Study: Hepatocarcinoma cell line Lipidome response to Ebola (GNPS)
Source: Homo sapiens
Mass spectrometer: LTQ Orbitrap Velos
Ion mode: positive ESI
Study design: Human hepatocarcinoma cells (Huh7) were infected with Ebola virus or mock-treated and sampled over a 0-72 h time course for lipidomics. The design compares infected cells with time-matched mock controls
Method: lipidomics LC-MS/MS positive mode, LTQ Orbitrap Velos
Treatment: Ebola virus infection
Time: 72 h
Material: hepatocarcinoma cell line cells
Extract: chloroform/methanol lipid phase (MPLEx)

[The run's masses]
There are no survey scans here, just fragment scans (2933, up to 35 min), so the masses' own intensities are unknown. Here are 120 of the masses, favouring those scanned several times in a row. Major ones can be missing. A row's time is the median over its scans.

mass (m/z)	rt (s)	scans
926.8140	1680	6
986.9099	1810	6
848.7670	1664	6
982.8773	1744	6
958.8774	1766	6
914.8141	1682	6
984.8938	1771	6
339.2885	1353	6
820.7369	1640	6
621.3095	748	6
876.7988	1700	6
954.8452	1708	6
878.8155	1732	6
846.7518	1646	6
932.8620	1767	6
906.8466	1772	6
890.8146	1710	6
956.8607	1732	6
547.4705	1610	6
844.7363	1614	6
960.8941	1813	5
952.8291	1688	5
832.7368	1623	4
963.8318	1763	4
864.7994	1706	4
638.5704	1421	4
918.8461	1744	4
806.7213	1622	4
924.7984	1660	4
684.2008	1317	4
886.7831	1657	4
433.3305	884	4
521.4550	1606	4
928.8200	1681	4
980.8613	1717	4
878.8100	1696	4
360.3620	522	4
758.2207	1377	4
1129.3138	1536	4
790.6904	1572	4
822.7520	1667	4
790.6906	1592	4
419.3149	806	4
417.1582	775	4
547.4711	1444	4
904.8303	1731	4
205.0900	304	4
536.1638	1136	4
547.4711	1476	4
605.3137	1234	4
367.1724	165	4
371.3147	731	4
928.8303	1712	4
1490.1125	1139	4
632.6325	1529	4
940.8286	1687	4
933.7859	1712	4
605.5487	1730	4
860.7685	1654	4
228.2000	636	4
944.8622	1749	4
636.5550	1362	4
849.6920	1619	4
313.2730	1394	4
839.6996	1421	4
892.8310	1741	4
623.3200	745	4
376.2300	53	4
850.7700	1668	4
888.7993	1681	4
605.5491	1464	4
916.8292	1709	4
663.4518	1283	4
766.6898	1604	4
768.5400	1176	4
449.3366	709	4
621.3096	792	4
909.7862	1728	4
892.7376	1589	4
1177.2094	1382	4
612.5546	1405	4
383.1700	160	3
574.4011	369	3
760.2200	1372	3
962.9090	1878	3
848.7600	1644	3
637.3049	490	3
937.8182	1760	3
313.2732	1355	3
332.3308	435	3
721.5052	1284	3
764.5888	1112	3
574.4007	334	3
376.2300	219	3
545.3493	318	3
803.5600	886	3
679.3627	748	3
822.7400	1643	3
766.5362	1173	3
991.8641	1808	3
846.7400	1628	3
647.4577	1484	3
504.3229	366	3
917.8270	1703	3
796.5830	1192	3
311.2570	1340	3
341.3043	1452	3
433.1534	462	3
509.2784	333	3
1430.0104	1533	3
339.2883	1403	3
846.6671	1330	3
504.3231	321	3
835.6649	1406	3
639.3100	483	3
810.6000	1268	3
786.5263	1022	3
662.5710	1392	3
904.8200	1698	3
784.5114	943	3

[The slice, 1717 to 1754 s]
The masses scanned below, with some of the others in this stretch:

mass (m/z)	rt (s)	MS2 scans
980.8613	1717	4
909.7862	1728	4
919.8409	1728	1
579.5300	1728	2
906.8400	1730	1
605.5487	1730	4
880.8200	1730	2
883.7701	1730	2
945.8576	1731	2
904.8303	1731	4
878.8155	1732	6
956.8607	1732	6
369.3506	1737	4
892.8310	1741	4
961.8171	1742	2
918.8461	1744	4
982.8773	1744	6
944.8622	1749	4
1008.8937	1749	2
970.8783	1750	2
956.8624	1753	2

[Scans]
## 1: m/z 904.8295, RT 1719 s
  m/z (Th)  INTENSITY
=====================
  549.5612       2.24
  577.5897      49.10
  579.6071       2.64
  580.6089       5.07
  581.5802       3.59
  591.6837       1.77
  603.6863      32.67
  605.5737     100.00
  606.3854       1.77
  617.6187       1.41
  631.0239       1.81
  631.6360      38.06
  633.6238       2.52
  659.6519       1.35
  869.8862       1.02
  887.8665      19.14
Ion formula C57H110NO6+; adduct and structure open. Confidence 0.90. Class: Glycerolipids. A better scan would help confirm this.
Peaks:
577.5897 = C39H77O2+

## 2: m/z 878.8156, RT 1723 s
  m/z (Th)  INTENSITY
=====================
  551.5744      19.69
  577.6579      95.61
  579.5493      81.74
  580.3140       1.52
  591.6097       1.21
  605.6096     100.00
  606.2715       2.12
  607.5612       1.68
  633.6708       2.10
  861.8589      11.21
Best ion formula, uncertain: C55H108NO6+.

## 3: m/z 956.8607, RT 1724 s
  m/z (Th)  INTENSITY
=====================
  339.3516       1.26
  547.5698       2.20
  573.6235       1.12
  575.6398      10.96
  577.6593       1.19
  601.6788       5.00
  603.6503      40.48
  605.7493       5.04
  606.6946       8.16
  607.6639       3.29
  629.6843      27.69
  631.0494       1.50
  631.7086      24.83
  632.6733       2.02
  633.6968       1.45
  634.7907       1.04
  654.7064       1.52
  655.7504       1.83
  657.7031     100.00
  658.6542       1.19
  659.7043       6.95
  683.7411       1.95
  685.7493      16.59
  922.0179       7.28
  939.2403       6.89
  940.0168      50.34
Best ion formula, uncertain: C61H114NO6+. A better scan would help confirm this.

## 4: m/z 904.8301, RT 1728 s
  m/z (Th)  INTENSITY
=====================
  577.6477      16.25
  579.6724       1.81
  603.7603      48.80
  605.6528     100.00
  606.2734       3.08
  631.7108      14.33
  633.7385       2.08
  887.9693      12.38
Ion formula C57H110NO6+; adduct and structure open. A better scan would help confirm this.

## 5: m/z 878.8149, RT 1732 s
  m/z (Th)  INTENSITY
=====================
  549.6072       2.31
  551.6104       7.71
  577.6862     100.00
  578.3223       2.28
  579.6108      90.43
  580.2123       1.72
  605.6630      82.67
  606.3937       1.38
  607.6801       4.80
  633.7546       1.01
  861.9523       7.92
Best ion formula, uncertain: C55H108NO6+. A better scan would help confirm this.

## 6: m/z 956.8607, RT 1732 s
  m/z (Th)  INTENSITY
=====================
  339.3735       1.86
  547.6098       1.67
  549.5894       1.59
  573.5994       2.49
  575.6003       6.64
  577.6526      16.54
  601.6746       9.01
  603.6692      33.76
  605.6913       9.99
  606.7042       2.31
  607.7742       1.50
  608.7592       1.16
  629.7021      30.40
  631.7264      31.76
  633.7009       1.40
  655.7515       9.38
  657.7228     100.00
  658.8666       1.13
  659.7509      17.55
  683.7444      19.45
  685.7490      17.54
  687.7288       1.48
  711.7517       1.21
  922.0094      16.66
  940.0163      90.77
Best ion formula, uncertain: C61H114NO6+.

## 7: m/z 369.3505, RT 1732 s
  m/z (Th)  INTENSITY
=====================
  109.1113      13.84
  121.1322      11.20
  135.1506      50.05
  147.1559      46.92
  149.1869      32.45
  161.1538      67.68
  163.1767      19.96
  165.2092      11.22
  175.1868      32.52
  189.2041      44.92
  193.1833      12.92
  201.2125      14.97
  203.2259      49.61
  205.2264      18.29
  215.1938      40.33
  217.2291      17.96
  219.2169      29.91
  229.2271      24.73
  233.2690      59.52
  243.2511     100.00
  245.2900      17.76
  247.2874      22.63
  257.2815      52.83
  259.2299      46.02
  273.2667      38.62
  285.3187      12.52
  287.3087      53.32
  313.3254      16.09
Ion formula C27H45+; adduct and structure open. A better scan would help confirm this. Much of the strong signal is not assigned to this ion.

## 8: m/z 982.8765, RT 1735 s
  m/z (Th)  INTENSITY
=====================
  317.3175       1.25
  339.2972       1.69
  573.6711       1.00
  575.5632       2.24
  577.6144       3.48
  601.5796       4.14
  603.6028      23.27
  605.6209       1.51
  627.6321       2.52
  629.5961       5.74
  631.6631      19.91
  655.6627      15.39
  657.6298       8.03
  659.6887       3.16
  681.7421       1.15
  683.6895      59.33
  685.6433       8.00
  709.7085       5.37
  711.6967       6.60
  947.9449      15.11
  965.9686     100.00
Best ion formula, uncertain: C63H116NO6+. A better scan would help confirm this.

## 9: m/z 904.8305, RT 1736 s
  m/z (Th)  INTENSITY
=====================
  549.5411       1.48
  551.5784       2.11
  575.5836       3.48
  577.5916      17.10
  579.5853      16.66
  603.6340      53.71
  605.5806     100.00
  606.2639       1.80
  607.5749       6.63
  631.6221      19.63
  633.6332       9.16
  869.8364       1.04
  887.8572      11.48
Ion formula C57H110NO6+; adduct and structure open. A better scan would help confirm this. Much of the strong signal is not assigned to this ion.

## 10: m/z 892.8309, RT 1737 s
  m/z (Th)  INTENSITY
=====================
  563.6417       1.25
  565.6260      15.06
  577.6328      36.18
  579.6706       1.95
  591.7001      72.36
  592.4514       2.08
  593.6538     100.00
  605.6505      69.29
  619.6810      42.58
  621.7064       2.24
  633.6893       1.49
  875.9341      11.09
Ion formula C56H110NO6+; adduct and structure open. A better scan would help confirm this.

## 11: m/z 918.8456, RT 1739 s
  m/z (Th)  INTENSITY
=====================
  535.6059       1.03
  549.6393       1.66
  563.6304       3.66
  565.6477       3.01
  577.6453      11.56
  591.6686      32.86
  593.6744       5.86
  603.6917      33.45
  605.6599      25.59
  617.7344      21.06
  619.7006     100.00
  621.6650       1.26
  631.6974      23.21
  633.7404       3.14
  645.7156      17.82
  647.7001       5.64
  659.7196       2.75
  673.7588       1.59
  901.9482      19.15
Best ion formula, uncertain: C58H112NO6+. Confidence 0.83. Class: Glycerolipids.
Peaks:
605.6599 = C42H85O+

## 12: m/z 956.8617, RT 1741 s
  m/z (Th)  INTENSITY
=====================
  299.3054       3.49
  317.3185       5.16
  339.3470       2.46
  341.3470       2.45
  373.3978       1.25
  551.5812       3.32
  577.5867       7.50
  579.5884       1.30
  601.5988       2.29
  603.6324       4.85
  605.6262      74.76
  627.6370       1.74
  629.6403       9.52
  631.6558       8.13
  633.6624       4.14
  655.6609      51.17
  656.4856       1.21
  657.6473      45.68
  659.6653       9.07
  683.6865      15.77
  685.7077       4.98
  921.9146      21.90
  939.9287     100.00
Best ion formula, uncertain: C61H114NO6+.

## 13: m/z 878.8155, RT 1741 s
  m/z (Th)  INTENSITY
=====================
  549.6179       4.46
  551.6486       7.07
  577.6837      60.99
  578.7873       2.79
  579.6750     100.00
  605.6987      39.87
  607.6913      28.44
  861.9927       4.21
Best ion formula, uncertain: C55H108NO6+.

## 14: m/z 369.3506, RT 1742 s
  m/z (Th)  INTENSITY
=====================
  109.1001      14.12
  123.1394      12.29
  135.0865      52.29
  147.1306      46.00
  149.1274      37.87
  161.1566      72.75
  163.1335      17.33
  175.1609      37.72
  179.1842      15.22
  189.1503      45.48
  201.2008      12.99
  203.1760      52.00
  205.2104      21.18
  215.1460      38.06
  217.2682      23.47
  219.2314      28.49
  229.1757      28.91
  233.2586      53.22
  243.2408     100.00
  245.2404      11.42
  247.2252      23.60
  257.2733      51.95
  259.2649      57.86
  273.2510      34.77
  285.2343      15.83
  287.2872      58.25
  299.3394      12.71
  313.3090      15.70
Ion formula C27H45+; adduct and structure open. A better scan would help confirm this. Much of the strong signal is not assigned to this ion.

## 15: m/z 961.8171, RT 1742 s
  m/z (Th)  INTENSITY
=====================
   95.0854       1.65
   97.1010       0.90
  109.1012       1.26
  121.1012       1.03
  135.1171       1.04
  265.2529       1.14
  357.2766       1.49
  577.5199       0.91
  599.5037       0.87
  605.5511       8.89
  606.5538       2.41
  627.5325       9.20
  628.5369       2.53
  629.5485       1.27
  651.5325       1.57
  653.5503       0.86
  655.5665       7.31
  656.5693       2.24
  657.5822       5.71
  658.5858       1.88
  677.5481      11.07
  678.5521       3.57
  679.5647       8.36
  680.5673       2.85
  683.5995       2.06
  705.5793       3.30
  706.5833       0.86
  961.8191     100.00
Best ion formula, uncertain: C61H110NaO6+.
Peaks:
95.0854 = C7H11+
97.1010 = C7H13+
109.1012 = C8H13+
121.1012 = C9H13+
135.1171 = C10H15+
265.2529 = C18H33O+
357.2766 = C22H38NaO2+
577.5199 = C37H69O4+
599.5037 = C39H67O4+
605.5511 = C39H73O4+
655.5665 = C43H75O4+
657.5822 = C43H77O4+
677.5481 = C43H74NaO4+
683.5995 = C45H79O4+
705.5793 = C45H78NaO4+
961.8191 = C61H110NaO6+ precursor

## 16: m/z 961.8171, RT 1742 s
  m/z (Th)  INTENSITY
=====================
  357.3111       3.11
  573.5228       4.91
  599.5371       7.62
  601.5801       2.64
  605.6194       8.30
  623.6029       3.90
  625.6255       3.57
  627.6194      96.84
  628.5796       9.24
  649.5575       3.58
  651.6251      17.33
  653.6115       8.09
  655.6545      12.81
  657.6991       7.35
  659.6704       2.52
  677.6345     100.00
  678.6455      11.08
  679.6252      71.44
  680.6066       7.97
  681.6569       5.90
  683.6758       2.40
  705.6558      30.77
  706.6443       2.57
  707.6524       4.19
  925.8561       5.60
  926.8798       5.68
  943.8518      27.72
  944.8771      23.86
Ion formula C61H110NaO6+; adduct and structure open. A better scan would help confirm this.

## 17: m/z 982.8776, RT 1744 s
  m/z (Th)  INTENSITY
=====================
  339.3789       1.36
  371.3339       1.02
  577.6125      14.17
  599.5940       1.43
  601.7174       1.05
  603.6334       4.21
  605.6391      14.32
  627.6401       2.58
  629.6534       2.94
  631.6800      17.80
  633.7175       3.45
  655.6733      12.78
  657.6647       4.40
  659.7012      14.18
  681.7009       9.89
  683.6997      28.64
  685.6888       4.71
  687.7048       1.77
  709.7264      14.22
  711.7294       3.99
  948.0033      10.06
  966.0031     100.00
Best ion formula, uncertain: C63H116NO6+.

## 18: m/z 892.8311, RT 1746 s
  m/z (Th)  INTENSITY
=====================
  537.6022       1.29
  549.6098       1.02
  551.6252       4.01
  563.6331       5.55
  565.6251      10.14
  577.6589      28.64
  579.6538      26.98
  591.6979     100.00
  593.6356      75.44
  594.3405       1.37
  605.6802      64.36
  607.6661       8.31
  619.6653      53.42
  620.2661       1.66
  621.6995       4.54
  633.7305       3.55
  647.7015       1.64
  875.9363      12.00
Ion formula C56H110NO6+; adduct and structure open. A better scan would help confirm this.

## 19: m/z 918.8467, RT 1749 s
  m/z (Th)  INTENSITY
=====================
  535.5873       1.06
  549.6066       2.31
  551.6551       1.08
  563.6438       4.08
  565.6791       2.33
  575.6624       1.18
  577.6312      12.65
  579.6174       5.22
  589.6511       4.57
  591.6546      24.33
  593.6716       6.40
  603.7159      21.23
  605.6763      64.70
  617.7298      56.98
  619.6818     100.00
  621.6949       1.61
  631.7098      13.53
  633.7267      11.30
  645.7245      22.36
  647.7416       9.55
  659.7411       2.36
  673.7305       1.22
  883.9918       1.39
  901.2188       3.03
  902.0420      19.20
Best ion formula, uncertain: C58H112NO6+.

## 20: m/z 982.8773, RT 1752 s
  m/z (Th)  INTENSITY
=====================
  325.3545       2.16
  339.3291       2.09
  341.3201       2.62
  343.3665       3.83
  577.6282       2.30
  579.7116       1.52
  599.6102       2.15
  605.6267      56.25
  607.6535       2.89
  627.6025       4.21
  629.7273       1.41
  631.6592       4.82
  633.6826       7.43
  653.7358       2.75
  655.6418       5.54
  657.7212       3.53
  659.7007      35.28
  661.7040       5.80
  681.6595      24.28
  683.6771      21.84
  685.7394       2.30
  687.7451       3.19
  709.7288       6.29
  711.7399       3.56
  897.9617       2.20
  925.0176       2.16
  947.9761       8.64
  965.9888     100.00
Best ion formula, uncertain: C63H116NO6+.

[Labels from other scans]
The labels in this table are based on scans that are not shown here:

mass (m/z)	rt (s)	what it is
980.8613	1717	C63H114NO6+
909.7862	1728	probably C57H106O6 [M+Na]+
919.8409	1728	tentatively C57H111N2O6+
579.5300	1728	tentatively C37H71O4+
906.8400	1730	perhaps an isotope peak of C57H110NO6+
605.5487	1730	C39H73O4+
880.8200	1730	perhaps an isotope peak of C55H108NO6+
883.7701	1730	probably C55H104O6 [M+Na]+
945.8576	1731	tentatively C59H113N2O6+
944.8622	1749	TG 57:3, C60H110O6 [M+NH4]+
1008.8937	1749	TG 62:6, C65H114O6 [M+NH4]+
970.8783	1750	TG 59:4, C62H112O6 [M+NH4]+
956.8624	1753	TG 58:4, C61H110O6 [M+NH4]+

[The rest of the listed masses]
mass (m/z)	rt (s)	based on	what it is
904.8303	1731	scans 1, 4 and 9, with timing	probably [M+NH4]+ of the molecule that gives 909.7862 (C57H106O6)
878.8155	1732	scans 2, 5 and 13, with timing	probably [M+NH4]+ of the molecule that gives 883.7701 (C55H104O6)
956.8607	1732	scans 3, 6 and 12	tentatively C61H114NO6+
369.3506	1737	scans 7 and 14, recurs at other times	probably C27H45+ (the spectrum may be mixed) (perhaps background, or a peak's tail)
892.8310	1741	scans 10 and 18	probably C56H110NO6+
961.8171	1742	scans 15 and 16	tentatively C61H110NaO6+
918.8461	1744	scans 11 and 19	tentatively C58H112NO6+
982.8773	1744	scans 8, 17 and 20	tentatively C63H116NO6+

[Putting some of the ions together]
- At 1728 s, 2 masses probably come from one molecule, C57H106O6: 909.7862 [M+Na]+ and 904.8303 [M+NH4]+.
- At 1730 s, 2 masses probably come from one molecule, C55H104O6: 883.7701 [M+Na]+ and 878.8155 [M+NH4]+.